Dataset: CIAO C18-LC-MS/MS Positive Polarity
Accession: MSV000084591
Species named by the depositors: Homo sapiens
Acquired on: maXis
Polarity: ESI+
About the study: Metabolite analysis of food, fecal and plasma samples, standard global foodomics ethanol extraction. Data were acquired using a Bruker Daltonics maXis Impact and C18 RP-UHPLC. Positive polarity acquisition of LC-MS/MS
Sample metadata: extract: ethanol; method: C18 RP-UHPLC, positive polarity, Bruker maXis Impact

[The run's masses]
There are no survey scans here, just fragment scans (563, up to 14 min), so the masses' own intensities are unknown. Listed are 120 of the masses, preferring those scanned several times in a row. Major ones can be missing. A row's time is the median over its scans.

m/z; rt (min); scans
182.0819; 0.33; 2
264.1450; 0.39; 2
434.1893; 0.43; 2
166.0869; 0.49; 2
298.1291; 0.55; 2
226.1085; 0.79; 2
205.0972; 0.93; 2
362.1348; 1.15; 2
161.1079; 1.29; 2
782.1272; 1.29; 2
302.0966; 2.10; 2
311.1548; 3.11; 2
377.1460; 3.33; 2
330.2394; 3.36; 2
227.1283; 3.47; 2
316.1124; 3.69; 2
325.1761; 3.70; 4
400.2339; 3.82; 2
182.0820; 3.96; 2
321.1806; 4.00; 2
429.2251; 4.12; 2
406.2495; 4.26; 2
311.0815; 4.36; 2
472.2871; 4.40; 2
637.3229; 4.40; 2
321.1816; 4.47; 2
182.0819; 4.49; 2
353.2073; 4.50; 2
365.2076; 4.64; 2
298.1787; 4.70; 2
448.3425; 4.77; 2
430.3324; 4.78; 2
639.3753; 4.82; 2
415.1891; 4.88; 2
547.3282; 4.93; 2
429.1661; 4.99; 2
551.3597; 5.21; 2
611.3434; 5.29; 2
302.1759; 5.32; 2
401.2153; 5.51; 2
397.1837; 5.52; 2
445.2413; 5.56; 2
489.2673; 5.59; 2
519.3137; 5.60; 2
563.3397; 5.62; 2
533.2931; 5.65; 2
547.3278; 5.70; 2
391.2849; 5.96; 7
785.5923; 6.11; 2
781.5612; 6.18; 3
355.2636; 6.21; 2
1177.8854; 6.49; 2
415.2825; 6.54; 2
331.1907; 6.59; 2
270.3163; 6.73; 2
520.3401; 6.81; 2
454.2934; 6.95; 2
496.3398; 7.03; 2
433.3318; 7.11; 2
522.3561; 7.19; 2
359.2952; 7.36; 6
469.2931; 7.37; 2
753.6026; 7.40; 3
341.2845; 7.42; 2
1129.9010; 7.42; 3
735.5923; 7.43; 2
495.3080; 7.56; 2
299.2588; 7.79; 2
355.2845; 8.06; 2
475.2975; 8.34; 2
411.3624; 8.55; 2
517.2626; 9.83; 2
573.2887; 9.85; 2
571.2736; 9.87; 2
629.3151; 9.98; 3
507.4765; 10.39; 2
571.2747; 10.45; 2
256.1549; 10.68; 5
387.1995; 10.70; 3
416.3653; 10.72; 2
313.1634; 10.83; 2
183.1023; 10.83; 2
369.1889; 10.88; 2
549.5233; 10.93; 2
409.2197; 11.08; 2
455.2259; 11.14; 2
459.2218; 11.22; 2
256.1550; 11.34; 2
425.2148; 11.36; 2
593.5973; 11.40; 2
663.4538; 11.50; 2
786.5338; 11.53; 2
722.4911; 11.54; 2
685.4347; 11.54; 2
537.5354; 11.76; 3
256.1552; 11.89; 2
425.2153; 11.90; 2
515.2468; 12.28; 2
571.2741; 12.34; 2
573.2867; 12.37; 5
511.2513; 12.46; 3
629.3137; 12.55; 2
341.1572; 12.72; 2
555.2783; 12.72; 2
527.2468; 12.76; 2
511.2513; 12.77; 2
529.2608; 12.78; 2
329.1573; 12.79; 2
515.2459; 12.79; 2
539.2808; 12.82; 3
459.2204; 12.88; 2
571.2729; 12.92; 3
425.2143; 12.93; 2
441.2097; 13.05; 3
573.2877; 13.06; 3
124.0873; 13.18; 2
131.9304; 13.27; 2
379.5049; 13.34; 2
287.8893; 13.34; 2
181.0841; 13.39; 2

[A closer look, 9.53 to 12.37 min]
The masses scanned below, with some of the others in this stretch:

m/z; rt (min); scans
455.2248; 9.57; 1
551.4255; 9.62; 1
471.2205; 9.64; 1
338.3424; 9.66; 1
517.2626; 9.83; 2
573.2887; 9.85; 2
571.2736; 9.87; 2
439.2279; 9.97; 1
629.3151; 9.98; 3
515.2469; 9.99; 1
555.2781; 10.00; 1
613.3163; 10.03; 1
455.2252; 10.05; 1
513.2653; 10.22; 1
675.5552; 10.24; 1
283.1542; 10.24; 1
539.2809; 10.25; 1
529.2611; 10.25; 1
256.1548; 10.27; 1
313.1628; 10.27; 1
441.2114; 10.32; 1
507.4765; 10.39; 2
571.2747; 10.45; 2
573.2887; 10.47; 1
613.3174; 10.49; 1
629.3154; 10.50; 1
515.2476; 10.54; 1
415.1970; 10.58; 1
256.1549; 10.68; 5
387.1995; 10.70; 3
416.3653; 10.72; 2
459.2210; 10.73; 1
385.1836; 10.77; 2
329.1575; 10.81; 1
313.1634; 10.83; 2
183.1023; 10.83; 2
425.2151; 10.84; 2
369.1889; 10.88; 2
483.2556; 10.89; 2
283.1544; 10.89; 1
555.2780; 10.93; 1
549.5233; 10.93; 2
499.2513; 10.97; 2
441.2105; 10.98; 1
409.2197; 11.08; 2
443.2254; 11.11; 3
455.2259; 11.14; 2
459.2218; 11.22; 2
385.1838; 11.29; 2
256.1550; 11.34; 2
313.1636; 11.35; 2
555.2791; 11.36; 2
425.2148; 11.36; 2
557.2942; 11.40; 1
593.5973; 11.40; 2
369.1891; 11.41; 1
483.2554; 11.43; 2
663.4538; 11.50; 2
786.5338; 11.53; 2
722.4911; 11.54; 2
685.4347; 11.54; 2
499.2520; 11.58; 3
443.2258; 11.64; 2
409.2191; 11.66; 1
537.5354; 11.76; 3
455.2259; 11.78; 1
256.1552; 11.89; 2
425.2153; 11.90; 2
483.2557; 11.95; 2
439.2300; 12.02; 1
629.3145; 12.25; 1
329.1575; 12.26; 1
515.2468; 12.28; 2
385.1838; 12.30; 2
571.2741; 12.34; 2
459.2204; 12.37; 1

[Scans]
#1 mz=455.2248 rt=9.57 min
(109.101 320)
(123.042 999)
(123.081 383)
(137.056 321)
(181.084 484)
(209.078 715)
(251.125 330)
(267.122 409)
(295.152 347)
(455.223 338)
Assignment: No annotation.

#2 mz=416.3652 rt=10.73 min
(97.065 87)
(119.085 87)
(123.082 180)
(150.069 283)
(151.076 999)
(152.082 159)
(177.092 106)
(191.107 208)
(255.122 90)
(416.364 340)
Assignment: Formula candidates: C26H46N3O+, score 0.16.

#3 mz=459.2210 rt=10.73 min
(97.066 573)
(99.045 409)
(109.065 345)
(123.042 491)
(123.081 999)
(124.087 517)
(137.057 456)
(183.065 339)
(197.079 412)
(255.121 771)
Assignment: Best ion formula, uncertain: C20H36NaO10+. This ion alone may not settle the call. Estimated probability 0.87.
Peak assignments:
97.066 = C6H9O+
99.045 = C5H7O2+
109.065 = C7H9O+

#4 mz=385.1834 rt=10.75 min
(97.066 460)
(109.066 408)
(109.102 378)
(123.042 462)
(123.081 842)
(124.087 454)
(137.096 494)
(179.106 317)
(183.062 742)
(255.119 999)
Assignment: Small ions: 109.102 C8H13+. Formula candidates: C17H30NaO8+, score 0.15.

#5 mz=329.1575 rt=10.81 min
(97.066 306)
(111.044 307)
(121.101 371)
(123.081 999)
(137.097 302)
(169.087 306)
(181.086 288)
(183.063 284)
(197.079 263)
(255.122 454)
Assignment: Formula candidates: C14H26NaO7+, score 0.16.

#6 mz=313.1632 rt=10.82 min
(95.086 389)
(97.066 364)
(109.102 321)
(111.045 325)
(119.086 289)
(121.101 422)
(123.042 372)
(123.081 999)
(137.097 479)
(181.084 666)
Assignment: Small ions: 119.086 C9H11+, 109.102 C8H13+. Formula candidates: C14H26NaO6+, score 0.12.

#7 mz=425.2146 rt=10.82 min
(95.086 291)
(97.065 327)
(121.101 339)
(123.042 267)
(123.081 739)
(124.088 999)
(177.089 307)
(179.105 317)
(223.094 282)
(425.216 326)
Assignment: Ion C20H34NaO8+, likely [M+Na]+ of C20H34O8; structure open. This scan alone may not settle the call. Estimated probability 0.77.
Peak assignments:
95.086 = C7H11+
97.065 = C6H9O+
177.089 = C9H14NaO2+
179.105 = C9H16NaO2+
223.094 = C10H16NaO4+
425.216 = C20H34NaO8+ precursor

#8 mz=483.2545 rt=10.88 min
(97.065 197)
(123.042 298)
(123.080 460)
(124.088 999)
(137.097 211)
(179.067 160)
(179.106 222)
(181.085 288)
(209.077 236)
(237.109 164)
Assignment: Formula candidates: C23H40NaO9+, score 0.09.

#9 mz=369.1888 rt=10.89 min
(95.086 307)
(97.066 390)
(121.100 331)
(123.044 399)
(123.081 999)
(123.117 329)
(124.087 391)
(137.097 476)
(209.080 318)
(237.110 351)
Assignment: Best ion formula, uncertain: C17H30NaO7+. This ion alone may not settle the call. Estimated probability 0.72.
Peak assignments:
95.086 = C7H11+
97.066 = C6H9O+
123.117 = C9H15+
137.097 = C9H13O+

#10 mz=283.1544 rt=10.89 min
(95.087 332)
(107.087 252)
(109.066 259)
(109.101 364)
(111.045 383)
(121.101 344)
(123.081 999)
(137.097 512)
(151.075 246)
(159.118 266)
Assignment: Likely artemisinin, CC1CCC2C(C)C(=O)OC3OC4(C)CCC1C32OO4 (C15H22O5, [M+H]+). Estimated probability 0.72.
Candidates for C15H22O5 [M+H]+, with the chance of each:
artemisinin, CC1CCC2C(C)C(=O)OC3OC4(C)CCC1C32OO4 (0.72)
CC1CCC2CC(=O)OC3(C)OC4(C)CCC1C23OO4 (0.05)
CC1CCC23OOC(C)(O2)C2OC3(C1)C(C)C(=O)C2C (0.04)
CC1COC2OC3(C)CCC4C(C)C(=O)CC1C24OO3 (0.03)
other (0.16)
Peak assignments:
95.087 = C7H11+
107.087 = C8H11+
109.066 = C7H9O+
109.101 = C8H13+
111.045 = C6H7O2+
137.097 = C9H13O+
151.075 = C9H11O2+
159.118 = C12H15+

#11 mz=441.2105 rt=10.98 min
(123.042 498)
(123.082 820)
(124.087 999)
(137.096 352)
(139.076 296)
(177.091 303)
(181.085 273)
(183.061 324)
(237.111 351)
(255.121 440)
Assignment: No annotation.

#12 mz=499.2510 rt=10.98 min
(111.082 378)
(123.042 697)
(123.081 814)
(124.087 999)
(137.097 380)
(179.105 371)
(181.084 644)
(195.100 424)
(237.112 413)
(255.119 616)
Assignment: Best ion formula, uncertain: C23H40NaO10+. Estimated probability 0.56.
Peak assignments:
111.082 = C7H11O+
137.097 = C9H13O+
179.105 = C9H16NaO2+
195.100 = C9H16NaO3+

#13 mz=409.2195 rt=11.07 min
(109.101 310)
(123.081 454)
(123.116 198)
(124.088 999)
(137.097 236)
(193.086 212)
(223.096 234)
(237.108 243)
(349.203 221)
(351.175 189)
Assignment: Formula candidates: C20H34NaO7+, score 0.14.

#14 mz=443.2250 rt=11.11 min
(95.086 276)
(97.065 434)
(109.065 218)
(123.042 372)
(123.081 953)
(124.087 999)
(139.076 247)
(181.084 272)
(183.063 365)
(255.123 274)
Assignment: Best ion formula, uncertain: C20H36NaO9+. This scan alone may not settle the call. Estimated probability 0.72.
Peak assignments:
95.086 = C7H11+
97.065 = C6H9O+
109.065 = C7H9O+
139.076 = C8H11O2+
183.063 = C7H12NaO4+

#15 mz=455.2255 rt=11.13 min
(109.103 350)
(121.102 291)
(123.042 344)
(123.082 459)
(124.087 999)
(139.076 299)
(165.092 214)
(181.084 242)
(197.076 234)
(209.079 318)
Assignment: Small ions: 109.103 C8H13+.

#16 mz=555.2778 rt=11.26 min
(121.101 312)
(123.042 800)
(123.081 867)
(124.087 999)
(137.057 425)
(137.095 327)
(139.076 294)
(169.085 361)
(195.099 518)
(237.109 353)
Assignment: Formula candidates: C26H44NaO11+, score 0.14.

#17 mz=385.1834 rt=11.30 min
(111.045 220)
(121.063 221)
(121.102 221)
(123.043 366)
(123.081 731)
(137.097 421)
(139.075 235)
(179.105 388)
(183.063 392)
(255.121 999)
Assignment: Formula candidates: C17H30NaO8+, score 0.15.

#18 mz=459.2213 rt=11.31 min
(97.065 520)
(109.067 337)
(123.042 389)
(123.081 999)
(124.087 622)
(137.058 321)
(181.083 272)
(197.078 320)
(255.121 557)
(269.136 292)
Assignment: Best ion formula, uncertain: C20H36NaO10+. This ion alone may not settle the call. Estimated probability 0.80.
Peak assignments:
97.065 = C6H9O+
109.067 = C7H9O+
269.136 = C12H22NaO5+

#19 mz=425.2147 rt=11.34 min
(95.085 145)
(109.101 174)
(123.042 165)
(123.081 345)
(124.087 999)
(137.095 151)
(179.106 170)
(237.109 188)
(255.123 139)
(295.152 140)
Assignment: Ion C20H34NaO8+, likely [M+Na]+ of C20H34O8; structure open. This scan alone may not settle the call. Estimated probability 0.81.
Peak assignments:
95.085 = C7H11+
109.101 = C8H13+
295.152 = C14H24NaO5+

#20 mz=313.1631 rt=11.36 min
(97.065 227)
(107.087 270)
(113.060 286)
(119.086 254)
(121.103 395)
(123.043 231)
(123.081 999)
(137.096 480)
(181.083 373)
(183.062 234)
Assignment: Small ions: 107.087 C8H11+. Formula candidates: C14H26NaO6+, score 0.13.

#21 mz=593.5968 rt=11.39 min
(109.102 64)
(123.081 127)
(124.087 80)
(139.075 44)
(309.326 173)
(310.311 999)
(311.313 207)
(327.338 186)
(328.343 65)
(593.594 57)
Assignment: [M+H]+ of C38H76N2O2; a weak lead is CCCCCCCCCCCCCCCCCC(=O)NCCNC(=O)CCCCCCCCCCCCCCCCC or something close to it. Estimated probability 0.67.
Peak assignments:
109.102 = C8H13+
139.075 = C8H11O2+
309.326 = C20H41N2+
310.311 = C20H40NO+
327.338 = C20H43N2O+
593.594 = C38H77N2O2+ precursor

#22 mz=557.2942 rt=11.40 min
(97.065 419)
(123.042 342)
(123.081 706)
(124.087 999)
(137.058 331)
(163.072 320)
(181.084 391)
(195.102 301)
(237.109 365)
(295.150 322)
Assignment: No annotation.

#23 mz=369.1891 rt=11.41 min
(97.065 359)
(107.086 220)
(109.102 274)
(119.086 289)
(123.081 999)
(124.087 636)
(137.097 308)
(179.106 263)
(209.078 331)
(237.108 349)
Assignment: Best ion formula, uncertain: C17H30NaO7+. This ion alone may not settle the call. Estimated probability 0.72.
Peak assignments:
97.065 = C6H9O+
107.086 = C8H11+
109.102 = C8H13+
119.086 = C9H11+
137.097 = C9H13O+

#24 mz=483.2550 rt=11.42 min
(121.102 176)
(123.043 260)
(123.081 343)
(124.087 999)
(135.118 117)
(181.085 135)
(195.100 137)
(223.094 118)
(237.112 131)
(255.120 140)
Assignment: Small ions: 135.118 C10H15+. Formula candidates: C23H40NaO9+, score 0.11.

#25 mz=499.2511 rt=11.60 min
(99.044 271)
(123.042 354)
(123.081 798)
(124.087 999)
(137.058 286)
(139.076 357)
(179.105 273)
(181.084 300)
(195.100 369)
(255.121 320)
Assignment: Best ion formula, uncertain: C23H40NaO10+. Estimated probability 0.56.
Peak assignments:
99.044 = C5H7O2+
139.076 = C8H11O2+
179.105 = C9H16NaO2+
195.100 = C9H16NaO3+

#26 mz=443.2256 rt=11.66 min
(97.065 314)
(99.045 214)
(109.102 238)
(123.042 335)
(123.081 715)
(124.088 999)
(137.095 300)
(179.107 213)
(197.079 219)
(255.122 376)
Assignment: Best ion formula, uncertain: C20H36NaO9+. This ion alone may not settle the call. Estimated probability 0.53.
Peak assignments:
97.065 = C6H9O+
99.045 = C5H7O2+
109.102 = C8H13+
179.107 = C11H15O2+

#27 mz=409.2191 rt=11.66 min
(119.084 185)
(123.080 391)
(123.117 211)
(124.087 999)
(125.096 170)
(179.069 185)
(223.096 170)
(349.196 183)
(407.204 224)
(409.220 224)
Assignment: Neutral losses: C2H4O2 to 349.196. Formula candidates: C20H34NaO7+, score 0.12.

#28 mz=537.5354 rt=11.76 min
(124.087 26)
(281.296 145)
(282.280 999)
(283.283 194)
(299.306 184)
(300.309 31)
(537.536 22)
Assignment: [M+H]+ of C34H68N2O2; a weak lead is N-[2-(hexadecanoylamino)ethyl]hexadecanamide, CCCCCCCCCCCCCCCC(=O)NCCNC(=O)CCCCCCCCCCCCCCC or something close to it. Estimated probability 0.68. Likely class: Fatty Acyls.
Peak assignments:
281.296 = C18H37N2+
282.280 = C18H36NO+
299.306 = C18H39N2O+
537.536 = C34H69N2O2+ precursor

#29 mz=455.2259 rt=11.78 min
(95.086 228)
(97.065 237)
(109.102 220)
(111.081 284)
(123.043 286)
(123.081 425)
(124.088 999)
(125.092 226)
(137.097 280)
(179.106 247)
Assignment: Small ions: 109.102 C8H13+.

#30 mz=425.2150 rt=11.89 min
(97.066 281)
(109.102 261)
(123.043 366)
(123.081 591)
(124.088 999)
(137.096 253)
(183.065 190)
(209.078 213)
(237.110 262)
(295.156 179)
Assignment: Ion C20H34NaO8+, likely [M+Na]+ of C20H34O8; structure open. This scan alone may not settle the call. Estimated probability 0.76.
Peak assignments:
97.066 = C6H9O+
109.102 = C8H13+
137.096 = C9H13O+
183.065 = C9H11O4+
295.156 = C16H23O5+

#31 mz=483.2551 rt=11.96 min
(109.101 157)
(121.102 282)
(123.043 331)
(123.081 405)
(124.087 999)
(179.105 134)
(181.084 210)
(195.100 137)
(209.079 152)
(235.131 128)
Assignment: Unassigned.

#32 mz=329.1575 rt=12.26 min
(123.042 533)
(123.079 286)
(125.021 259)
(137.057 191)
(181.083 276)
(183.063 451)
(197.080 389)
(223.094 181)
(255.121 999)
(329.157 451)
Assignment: Ion C14H26NaO7+, likely [M+Na]+ of C14H26O7; structure open. This scan alone may not settle the call. Estimated probability 0.73.
Peak assignments:
125.021 = C4H6NaO3+
183.063 = C7H12NaO4+
223.094 = C10H16NaO4+
329.157 = C14H26NaO7+ precursor

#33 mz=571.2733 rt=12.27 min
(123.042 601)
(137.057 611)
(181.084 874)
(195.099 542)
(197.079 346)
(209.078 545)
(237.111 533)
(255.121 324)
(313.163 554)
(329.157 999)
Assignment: No confident match or formula.

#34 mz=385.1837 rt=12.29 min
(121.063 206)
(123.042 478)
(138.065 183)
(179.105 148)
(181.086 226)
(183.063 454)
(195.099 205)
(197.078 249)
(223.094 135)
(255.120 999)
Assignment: Best ion formula, uncertain: C17H30NaO8+. Estimated probability 0.60.
Peak assignments:
121.063 = C6H10NaO+
179.105 = C9H16NaO2+
183.063 = C7H12NaO4+
195.099 = C9H16NaO3+
223.094 = C10H16NaO4+

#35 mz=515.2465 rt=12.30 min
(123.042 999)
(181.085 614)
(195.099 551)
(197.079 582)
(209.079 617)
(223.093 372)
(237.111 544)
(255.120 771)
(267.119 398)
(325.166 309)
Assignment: Not annotated.

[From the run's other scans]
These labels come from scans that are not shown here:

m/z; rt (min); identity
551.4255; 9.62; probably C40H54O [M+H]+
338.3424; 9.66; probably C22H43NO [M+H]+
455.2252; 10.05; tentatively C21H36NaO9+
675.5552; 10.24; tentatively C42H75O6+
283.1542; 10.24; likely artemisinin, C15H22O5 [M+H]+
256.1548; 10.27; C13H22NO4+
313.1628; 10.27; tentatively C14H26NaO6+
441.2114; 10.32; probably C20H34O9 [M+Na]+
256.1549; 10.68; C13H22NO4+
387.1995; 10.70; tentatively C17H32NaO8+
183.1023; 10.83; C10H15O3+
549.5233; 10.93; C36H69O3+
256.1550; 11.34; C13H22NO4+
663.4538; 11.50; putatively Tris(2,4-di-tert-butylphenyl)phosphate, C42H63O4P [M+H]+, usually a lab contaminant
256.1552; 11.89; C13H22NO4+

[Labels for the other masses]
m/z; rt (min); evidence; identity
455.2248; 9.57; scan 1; no label
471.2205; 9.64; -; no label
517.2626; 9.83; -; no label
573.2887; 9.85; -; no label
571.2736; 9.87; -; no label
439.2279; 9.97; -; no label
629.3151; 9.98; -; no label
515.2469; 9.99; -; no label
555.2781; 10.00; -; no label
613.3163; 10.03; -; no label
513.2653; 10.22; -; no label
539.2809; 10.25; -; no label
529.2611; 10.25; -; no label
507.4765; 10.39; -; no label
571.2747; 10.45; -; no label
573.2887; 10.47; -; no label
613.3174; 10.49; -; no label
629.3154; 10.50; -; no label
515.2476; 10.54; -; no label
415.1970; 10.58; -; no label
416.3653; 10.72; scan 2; no label
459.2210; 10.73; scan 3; tentatively C20H36NaO10+
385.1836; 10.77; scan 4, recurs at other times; no label (perhaps background, or a peak's tail)
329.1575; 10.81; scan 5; no label
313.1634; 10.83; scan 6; no label
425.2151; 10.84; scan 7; probably C20H34O8 [M+Na]+
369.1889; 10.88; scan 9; tentatively C17H30NaO7+
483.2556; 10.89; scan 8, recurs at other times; no label (perhaps background, or a peak's tail)
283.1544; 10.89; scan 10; likely artemisinin, C15H22O5 [M+H]+
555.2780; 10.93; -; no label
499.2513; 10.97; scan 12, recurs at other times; tentatively C23H40NaO10+ (perhaps background, or a peak's tail)
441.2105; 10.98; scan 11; no label
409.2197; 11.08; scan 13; no label
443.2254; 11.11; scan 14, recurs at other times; tentatively C20H36NaO9+ (perhaps background, or a peak's tail)
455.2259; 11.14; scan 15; no label
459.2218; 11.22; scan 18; tentatively C20H36NaO10+
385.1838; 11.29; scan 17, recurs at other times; no label (perhaps background, or a peak's tail)
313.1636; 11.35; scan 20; no label
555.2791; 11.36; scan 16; no label
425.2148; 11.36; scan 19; probably C20H34O8 [M+Na]+
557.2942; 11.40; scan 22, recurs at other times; no label (perhaps background, or a peak's tail)
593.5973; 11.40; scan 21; tentatively CCCCCCCCCCCCCCCCCC(=O)NCCNC(=O)CCCCCCCCCCCCCCCCC or an isomer, C38H76N2O2 [M+H]+, usually a lab contaminant
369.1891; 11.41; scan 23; tentatively C17H30NaO7+
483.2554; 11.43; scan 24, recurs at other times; no label (perhaps background, or a peak's tail)
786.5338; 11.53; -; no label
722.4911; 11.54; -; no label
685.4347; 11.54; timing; probably [M+Na]+ of the molecule that gives 663.4538 (putatively Tris(2,4-di-tert-butylphenyl)phosphate), usually a lab contaminant
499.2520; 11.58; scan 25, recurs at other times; tentatively C23H40NaO10+ (perhaps background, or a peak's tail)
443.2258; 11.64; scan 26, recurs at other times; tentatively C20H36NaO9+ (perhaps background, or a peak's tail)
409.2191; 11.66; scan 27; no label
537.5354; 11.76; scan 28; tentatively N-[2-(hexadecanoylamino)ethyl]hexadecanamide or an isomer, C34H68N2O2 [M+H]+, usually a lab contaminant
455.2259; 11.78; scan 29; no label
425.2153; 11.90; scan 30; probably C20H34O8 [M+Na]+
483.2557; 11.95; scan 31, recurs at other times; no label (perhaps background, or a peak's tail)
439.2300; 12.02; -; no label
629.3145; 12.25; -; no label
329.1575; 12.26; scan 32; probably C14H26O7 [M+Na]+
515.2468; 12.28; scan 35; no label
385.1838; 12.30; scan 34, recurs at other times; tentatively C17H30NaO8+ (perhaps background, or a peak's tail)
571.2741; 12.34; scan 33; no label
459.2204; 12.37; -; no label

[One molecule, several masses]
- At 11.50 min, 2 masses probably come from one molecule, putatively Tris(2,4-di-tert-butylphenyl)phosphate (C42H63O4P), usually a lab contaminant: 663.4538 [M+H]+ and 685.4347 [M+Na]+.